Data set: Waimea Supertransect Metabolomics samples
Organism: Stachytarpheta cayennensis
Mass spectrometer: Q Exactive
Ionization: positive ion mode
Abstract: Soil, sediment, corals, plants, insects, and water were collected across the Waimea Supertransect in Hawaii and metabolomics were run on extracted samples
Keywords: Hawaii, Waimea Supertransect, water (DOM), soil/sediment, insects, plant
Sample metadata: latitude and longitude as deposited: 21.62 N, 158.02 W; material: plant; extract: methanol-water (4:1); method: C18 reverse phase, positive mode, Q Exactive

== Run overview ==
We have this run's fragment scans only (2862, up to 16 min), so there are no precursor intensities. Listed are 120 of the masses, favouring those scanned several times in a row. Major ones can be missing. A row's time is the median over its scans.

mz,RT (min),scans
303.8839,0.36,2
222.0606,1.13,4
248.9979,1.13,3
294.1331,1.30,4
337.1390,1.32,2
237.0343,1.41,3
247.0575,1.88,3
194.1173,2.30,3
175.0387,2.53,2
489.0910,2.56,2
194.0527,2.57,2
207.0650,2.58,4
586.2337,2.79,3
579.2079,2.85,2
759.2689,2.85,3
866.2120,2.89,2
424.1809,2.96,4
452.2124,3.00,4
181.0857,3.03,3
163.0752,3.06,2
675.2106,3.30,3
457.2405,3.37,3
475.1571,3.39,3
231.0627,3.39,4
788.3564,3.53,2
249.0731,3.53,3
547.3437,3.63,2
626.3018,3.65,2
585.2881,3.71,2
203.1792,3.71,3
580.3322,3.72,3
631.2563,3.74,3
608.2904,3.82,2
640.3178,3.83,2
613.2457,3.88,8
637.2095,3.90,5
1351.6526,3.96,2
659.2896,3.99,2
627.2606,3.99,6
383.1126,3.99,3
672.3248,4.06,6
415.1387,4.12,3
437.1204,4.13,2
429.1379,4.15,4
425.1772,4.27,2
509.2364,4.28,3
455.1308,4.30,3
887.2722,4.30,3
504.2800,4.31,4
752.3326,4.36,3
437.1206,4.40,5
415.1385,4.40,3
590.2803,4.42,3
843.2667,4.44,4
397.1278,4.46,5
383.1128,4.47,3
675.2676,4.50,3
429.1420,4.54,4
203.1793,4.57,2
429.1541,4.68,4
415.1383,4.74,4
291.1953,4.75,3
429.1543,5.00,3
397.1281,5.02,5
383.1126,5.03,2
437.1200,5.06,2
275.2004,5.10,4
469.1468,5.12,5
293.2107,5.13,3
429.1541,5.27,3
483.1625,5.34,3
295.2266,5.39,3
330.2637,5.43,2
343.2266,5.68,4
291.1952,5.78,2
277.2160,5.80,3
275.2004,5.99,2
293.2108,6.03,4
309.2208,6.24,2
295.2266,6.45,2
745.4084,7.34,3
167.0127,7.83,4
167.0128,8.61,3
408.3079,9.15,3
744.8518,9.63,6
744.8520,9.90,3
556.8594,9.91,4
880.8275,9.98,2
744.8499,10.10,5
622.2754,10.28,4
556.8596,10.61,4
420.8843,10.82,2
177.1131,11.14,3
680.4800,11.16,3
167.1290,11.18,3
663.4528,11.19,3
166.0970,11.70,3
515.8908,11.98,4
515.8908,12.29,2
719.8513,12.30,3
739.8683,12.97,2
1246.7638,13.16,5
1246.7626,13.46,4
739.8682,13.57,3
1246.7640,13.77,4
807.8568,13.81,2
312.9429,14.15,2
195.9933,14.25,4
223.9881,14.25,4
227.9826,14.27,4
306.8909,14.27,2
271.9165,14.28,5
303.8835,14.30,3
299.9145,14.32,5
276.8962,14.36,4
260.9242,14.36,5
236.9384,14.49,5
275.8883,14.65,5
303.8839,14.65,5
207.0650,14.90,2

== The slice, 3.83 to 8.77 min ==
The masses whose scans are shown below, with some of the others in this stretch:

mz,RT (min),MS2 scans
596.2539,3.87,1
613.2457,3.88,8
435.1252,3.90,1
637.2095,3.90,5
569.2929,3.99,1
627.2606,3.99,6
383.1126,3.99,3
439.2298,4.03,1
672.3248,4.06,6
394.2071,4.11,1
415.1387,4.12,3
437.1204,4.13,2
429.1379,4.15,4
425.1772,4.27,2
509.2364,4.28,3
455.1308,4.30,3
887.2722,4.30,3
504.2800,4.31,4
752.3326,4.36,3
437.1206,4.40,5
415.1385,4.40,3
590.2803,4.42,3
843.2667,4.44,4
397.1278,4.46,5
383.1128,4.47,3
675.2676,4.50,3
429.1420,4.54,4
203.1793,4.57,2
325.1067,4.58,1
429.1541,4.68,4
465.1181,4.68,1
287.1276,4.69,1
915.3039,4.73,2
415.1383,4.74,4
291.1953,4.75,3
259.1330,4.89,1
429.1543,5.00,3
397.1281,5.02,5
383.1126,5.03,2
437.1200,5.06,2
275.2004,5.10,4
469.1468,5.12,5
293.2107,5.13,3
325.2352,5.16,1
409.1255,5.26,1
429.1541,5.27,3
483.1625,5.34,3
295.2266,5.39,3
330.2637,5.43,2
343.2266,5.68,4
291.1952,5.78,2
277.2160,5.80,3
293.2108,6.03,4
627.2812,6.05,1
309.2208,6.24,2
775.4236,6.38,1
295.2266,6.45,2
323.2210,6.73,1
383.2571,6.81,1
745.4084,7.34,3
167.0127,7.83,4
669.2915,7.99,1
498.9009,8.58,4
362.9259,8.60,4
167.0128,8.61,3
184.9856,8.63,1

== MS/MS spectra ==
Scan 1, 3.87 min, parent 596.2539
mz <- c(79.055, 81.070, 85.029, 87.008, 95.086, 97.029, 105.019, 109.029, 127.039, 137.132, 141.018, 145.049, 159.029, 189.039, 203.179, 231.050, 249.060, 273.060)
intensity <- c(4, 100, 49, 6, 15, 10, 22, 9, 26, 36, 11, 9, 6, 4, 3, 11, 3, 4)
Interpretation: Ion C25H42NO15+, likely [M+NH4]+ of C25H38O15; structure open.
Annotated peaks: 79.055 C6H7+; 81.070 C6H9+; 85.029 C4H5O2+; 87.008 C3H3O3+; 95.086 C7H11+; 97.029 C5H5O2+; 105.019 C3H5O4+; 109.029 C6H5O2+; 127.039 C6H7O3+; 137.132 C10H17+; 141.018 C6H5O4+; 145.049 C6H9O4+; 159.029 C6H7O5+; 189.039 C7H9O6+; 231.050 C9H11O7+; 273.060 C11H13O8+

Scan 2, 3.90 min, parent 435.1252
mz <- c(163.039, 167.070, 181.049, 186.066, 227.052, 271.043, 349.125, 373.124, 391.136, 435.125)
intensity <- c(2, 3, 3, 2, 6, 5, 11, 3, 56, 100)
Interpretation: Ion C19H24NaO10+, likely [M+Na]+ of C19H24O10; structure open.
Annotated peaks: 167.070 C9H11O3+; 181.049 C9H9O4+; 227.052 C8H12NaO6+; 271.043 C9H12NaO8+; 349.125 C16H22NaO7+ loss of C3H2O3; 391.136 C18H24NaO8+ loss of CO2; 435.125 precursor
Chance of each structure for C19H24O10 [M+Na]+: C=CCc1ccc(OC2OC(COC(=O)CC(=O)O)C(O)C(O)C2O)c(OC)c1 (45%); not listed (55%)

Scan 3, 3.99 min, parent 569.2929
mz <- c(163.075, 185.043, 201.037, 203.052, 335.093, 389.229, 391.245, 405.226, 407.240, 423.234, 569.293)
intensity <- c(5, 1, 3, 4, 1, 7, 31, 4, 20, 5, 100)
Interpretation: Ion C27H46NaO11+, likely [M+Na]+ of C27H46O11; structure open.
Annotated peaks: 163.075 C10H11O2+; 201.037 C6H10NaO6+; 203.052 C6H12NaO6+; 391.245 C21H36NaO5+; 405.226 C21H34NaO6+; 407.240 C21H36NaO6+; 569.293 precursor

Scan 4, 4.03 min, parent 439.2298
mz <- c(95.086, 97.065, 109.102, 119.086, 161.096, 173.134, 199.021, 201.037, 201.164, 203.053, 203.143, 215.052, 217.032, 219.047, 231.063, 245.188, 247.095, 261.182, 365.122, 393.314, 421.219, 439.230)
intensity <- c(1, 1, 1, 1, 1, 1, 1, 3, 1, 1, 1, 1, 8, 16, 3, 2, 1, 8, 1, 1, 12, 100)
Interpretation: Ion C21H36NaO8+, likely [M+Na]+ of C21H36O8; structure open.
Annotated peaks: 95.086 C7H11+; 97.065 C6H9O+; 199.021 C6H8NaO6+; 201.037 C6H10NaO6+; 203.143 C14H19O+; 217.032 C6H10NaO7+; 219.047 C6H12NaO7+; 245.188 C15H26NaO+; 247.095 C12H16NaO4+; 261.182 C15H26NaO2+; 421.219 C21H34NaO7+ loss of H2O; 439.230 precursor

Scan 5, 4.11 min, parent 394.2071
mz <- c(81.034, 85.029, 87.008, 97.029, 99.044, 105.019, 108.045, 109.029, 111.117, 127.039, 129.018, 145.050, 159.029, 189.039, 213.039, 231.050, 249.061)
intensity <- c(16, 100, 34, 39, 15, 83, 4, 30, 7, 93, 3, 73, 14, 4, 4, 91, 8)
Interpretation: Ion C17H32NO9+, likely [M+NH4]+ of C17H28O9; structure open.
Annotated peaks: 81.034 C5H5O+; 85.029 C4H5O2+; 87.008 C3H3O3+; 97.029 C5H5O2+; 99.044 C5H7O2+; 105.019 C3H5O4+; 109.029 C6H5O2+; 111.117 C8H15+; 127.039 C6H7O3+; 145.050 C6H9O4+; 159.029 C6H7O5+; 189.039 C7H9O6+; 213.039 C9H9O6+; 249.061 C9H13O8+

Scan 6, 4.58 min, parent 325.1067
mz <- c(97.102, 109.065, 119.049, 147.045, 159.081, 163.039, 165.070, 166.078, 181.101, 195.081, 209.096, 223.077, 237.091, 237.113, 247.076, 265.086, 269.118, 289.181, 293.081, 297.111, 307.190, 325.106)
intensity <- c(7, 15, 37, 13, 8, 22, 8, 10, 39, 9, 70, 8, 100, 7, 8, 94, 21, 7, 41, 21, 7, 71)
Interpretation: Composition C19H17O5+; not identified further.
Annotated peaks: 109.065 C7H9O+; 119.049 C8H7O+; 147.045 C9H7O2+; 159.081 C11H11O+; 163.039 C9H7O3+; 165.070 C13H9+; 181.101 C14H13+; 195.081 C14H11O+; 209.096 C15H13O+; 237.091 C16H13O2+ loss of C3H4O3; 247.076 C17H11O2+ loss of C2H6O3; 265.086 C17H13O3+ loss of C2H4O2; 269.118 C17H17O3+ loss of C2O2; 293.081 C18H13O4+ loss of CH4O; 325.106 precursor

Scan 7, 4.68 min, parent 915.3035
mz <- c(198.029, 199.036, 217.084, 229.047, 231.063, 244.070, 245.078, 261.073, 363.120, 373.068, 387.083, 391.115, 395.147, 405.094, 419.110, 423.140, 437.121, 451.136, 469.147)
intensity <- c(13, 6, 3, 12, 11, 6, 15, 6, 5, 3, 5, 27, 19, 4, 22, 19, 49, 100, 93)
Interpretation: Composition C46H52NaO18+; not identified further.
Annotated peaks: 198.029 C10H7NaO3+•; 199.036 C10H8NaO3+; 229.047 C11H10NaO4+; 231.063 C11H12NaO4+; 245.078 C12H14NaO4+; 261.073 C12H14NaO5+; 363.120 C20H20NaO5+; 391.115 C21H20NaO6+; 395.147 C21H24NaO6+; 419.110 C22H20NaO7+; 437.121 C22H22NaO8+; 451.136 C23H24NaO8+; 469.147 C23H26NaO9+

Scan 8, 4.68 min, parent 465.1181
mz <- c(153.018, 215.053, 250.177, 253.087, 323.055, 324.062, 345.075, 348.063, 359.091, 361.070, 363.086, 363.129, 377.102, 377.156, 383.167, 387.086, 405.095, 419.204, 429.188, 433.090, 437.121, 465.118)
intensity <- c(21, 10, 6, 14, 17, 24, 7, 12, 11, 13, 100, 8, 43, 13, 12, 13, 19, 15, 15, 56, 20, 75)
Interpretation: Composition C25H21O9+; not identified further.
Annotated peaks: 153.018 C7H5O4+; 253.087 C16H13O3+; 323.055 C18H11O6+; 348.063 C20H12O6+•; 359.091 C22H15O5+; 361.070 C21H13O6+; 363.086 C21H15O6+; 377.102 C22H17O6+ loss of C3H4O3; 465.118 precursor

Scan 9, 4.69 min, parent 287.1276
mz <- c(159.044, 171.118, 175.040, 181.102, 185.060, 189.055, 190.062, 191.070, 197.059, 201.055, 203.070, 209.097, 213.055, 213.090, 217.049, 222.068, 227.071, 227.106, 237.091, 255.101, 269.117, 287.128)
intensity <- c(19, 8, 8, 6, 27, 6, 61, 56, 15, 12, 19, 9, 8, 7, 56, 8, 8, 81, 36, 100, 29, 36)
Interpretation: Composition C17H19O4+; not identified further.
Annotated peaks: 159.044 C10H7O2+; 171.118 C13H15+; 175.040 C10H7O3+; 181.102 C14H13+; 185.060 C12H9O2+; 189.055 C11H9O3+ loss of C6H10O; 190.062 C11H10O3+•; 191.070 C11H11O3+ loss of C6H8O; 201.055 C12H9O3+ loss of C5H10O; 203.070 C12H11O3+ loss of C5H8O; 209.097 C15H13O+ loss of C2H6O3; 213.055 C13H9O3+ loss of C4H10O; 217.049 C12H9O4+ loss of C5H10; 227.071 C14H11O3+ loss of C3H8O; 227.106 C15H15O2+ loss of C2H4O2; 237.091 C16H13O2+; 255.101 C16H15O3+ loss of CH4O; 269.117 C17H17O3+ loss of H2O; 287.128 precursor

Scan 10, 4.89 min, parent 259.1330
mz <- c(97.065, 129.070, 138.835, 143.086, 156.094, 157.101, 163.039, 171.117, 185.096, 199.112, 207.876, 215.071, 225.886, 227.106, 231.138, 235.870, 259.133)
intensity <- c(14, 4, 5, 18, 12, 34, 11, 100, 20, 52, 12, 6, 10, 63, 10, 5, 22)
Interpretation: Composition C16H19O3+; not identified further.
Annotated peaks: 97.065 C6H9O+; 129.070 C10H9+; 143.086 C11H11+; 156.094 C12H12+•; 157.101 C12H13+; 163.039 C9H7O3+ loss of C7H12; 171.117 C13H15+ loss of C3H4O3; 185.096 C13H13O+ loss of C3H6O2; 199.112 C14H15O+ loss of C2H4O2; 215.071 C13H11O3+ loss of C3H8; 227.106 C15H15O2+ loss of CH4O; 231.138 C15H19O2+ loss of CO; 259.133 precursor

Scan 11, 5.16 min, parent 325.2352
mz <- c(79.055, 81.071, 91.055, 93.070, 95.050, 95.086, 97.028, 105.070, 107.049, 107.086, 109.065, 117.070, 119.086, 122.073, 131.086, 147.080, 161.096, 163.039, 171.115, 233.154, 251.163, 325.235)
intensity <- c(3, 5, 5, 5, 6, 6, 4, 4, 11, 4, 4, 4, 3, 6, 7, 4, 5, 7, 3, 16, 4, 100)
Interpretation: Ion C17H34NaO4+, likely [M+Na]+ of C17H34O4; structure open. Another ion of the same compound would help confirm this.
Annotated peaks: 79.055 C6H7+; 81.071 C6H9+; 91.055 C7H7+; 93.070 C7H9+; 95.050 C6H7O+; 95.086 C7H11+; 97.028 C5H5O2+; 105.070 C8H9+; 107.049 C7H7O+; 107.086 C8H11+; 109.065 C7H9O+; 117.070 C9H9+; 119.086 C9H11+; 122.073 C8H10O+•; 131.086 C10H11+; 325.235 precursor

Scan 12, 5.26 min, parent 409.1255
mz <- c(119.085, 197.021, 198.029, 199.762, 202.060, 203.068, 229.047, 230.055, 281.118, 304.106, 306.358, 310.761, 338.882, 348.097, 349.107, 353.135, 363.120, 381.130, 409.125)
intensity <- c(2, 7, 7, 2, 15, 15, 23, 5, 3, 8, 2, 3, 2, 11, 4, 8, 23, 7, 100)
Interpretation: Ion C21H22NaO7+, likely [M+Na]+ of C21H22O7; structure open.
Annotated peaks: 119.085 C9H11+; 197.021 C10H6NaO3+; 198.029 C10H7NaO3+•; 202.060 C10H11NaO3+•; 203.068 C10H12NaO3+; 229.047 C11H10NaO4+; 230.055 C11H11NaO4+•; 281.118 C18H17O3+; 348.097 C19H17NaO5+•; 349.107 C21H17O5+; 363.120 C20H20NaO5+ loss of CH2O2; 381.130 C20H22NaO6+ loss of CO; 409.125 precursor

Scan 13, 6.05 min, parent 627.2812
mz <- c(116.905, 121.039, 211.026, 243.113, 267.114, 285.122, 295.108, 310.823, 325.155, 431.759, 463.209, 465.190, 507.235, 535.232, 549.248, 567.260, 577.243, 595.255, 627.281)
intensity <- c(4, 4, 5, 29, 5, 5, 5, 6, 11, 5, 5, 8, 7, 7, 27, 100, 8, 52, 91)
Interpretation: Ion C35H39N4O7+, likely [M+H]+ of C35H38N4O7; structure open. Likely class: Tetrapyrroles and derivatives.
Annotated peaks: 243.113 C14H15N2O2+; 267.114 C16H15N2O2+; 295.108 C17H15N2O3+; 325.155 C19H21N2O3+; 549.248 C30H35N3O7+•; 567.260 C33H35N4O5+ loss of C2H4O2; 595.255 C34H35N4O6+ loss of CH4O; 627.281 precursor
Chance of each structure for C35H38N4O7 [M+H]+: C=CC1=C(C)C(=CC2=NC(=C3c4[nH]c(Cc5[nH]c(C=O)c(C)c5CC)c(C)c4C(=O)C3C(=O)OC)C(CCC(=O)O)C2C)NC1=O (15%); CCC1c2cc3[nH]c4c(c3C)C(=O)C(O)(C(=O)OC)c4c3nc(cc4[nH]c(cc(n2)C1C)c(C(C)=O)c4C)C(C)C3CCC(=O)O (3%); not listed (82%)

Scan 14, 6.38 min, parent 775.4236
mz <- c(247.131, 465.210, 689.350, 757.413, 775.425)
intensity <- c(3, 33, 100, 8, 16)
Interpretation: Ion C40H64NaO13+, likely [M+Na]+ of C40H64O13; structure open.
Annotated peaks: 465.210 C22H34NaO9+; 689.350 C35H54NaO12+ loss of C5H10O; 757.413 C40H62NaO12+ loss of H2O; 775.425 precursor

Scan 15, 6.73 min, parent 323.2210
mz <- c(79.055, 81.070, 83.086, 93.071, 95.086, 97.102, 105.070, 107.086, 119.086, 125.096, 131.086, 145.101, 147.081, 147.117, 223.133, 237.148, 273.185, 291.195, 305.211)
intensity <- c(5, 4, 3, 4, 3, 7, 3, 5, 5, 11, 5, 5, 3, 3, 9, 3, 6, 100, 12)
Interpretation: Composition C19H31O4+; not identified further.

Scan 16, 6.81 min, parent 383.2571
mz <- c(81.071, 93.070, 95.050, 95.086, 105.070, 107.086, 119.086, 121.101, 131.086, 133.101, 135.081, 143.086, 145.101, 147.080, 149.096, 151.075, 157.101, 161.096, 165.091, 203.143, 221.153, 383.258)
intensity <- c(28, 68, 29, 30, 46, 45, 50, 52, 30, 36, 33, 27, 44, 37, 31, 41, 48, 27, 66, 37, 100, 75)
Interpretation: Composition C25H35O3+; not identified further.
Annotated peaks: 81.071 C6H9+; 93.070 C7H9+; 95.050 C6H7O+; 95.086 C7H11+; 105.070 C8H9+; 107.086 C8H11+; 119.086 C9H11+; 121.101 C9H13+; 131.086 C10H11+; 133.101 C10H13+; 135.081 C9H11O+; 143.086 C11H11+; 145.101 C11H13+; 147.080 C10H11O+; 149.096 C10H13O+; 151.075 C9H11O2+; 157.101 C12H13+; 161.096 C11H13O+; 165.091 C10H13O2+; 203.143 C14H19O+; 221.153 C14H21O2+; 383.258 precursor

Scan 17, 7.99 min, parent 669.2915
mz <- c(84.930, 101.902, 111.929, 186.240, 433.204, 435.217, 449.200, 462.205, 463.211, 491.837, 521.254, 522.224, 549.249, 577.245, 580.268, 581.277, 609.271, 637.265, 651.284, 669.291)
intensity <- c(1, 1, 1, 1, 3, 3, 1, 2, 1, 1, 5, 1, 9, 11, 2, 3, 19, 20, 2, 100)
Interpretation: Ion C37H41N4O8+, likely [M+H]+ of C37H40N4O8; structure open.
Annotated peaks: 433.204 C28H25N4O+; 521.254 C31H37O7+; 522.224 C28H32N3O7+; 577.245 C34H33N4O5+ loss of C3H8O3; 580.268 C31H38N3O8+ loss of C6H3N; 581.277 C34H37N4O5+ loss of C3H4O3; 609.271 C35H37N4O6+ loss of C2H4O2; 637.265 C36H37N4O7+ loss of CH4O; 651.284 C37H39N4O7+ loss of H2O; 669.291 precursor

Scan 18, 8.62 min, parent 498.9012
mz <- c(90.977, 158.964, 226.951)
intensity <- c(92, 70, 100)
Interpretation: Reads as salt cluster ion.

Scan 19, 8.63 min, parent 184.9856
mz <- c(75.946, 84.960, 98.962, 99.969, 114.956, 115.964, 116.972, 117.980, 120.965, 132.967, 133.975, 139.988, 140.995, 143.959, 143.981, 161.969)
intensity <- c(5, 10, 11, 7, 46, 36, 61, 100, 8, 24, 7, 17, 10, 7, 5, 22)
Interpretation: Reads as inorganic or metal-containing ion.

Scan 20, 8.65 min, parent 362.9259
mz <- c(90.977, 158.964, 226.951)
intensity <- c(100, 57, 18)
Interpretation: Reads as salt cluster ion.

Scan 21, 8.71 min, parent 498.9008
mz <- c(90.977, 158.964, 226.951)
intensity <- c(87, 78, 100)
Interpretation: Reads as salt cluster ion.

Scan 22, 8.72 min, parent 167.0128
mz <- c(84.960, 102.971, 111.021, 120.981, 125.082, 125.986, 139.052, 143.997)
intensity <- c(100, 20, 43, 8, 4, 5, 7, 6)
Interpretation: Reads as inorganic or metal-containing ion.

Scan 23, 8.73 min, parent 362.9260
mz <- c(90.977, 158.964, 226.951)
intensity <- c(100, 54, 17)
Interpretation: Reads as salt cluster ion.

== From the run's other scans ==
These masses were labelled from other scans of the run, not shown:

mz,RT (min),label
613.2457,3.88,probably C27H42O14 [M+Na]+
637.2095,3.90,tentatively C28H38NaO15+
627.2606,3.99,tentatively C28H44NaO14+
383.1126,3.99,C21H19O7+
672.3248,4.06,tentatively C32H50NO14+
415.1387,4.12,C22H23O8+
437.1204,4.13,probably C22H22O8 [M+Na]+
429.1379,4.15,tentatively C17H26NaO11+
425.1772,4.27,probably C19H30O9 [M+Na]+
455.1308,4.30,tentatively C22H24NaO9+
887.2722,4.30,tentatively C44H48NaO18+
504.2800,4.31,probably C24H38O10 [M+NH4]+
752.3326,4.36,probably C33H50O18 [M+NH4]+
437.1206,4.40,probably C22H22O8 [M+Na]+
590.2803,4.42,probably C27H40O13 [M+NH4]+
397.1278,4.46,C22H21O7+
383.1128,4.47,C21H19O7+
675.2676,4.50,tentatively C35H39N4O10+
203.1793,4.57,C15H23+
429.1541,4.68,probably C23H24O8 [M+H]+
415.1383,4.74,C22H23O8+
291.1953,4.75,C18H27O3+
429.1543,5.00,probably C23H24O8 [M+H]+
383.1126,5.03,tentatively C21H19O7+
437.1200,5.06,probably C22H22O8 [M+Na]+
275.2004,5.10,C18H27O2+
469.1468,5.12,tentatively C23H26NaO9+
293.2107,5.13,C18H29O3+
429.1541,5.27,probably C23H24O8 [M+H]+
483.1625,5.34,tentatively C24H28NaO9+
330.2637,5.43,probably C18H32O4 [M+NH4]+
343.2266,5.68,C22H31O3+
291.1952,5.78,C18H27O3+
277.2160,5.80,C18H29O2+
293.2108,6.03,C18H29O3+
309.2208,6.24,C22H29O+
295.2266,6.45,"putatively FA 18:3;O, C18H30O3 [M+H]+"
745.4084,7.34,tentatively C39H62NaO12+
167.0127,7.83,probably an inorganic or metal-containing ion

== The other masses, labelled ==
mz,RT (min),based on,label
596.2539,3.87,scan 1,probably C25H38O15 [M+NH4]+
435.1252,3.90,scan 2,probably C19H24O10 [M+Na]+
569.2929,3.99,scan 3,probably C27H46O11 [M+Na]+
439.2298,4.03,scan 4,probably C21H36O8 [M+Na]+
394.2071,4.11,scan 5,probably C17H28O9 [M+NH4]+
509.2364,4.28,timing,probably [M+Na]+ of the molecule that gives 504.2800 (C24H38O10)
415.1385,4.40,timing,probably [M+H]+ of the molecule that gives 437.1206 (C22H22O8)
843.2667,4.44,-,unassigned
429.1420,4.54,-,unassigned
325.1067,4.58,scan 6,C19H17O5+
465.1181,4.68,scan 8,C25H21O9+
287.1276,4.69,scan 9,C17H19O4+
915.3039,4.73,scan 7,C46H52NaO18+
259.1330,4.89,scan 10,C16H19O3+
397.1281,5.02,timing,probably [M+H-H2O]+ of the molecule that gives 437.1200 (C22H22O8)
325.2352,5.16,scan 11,probably C17H34O4 [M+Na]+
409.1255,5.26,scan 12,probably C21H22O7 [M+Na]+
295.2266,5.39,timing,probably [M+H-H2O]+ of the molecule that gives 330.2637 (C18H32O4)
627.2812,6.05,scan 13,probably C35H38N4O7 [M+H]+
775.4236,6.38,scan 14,probably C40H64O13 [M+Na]+
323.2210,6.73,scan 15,probably C19H31O4+
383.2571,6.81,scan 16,C25H35O3+
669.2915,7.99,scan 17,probably C37H40N4O8 [M+H]+
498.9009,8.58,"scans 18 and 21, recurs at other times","probably a salt cluster ion (perhaps background, or a peak's tail)"
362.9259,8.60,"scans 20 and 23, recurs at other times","probably a salt cluster ion (perhaps background, or a peak's tail)"
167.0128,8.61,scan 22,probably an inorganic or metal-containing ion
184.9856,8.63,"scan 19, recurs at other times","probably an inorganic or metal-containing ion (perhaps background, or a peak's tail)"

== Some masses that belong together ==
- At 4.31 min, 2 masses probably come from one molecule, C24H38O10: 504.2800 [M+NH4]+ and 509.2364 [M+Na]+.
- At 4.40 min, 2 masses probably come from one molecule, C22H22O8: 437.1206 [M+Na]+ and 415.1385 [M+H]+.
- At 5.06 min, 2 masses probably come from one molecule, C22H22O8: 437.1200 [M+Na]+ and 397.1281 [M+H-H2O]+.
- At 5.43 min, 2 masses probably come from one molecule, C18H32O4: 330.2637 [M+NH4]+ and 295.2266 [M+H-H2O]+.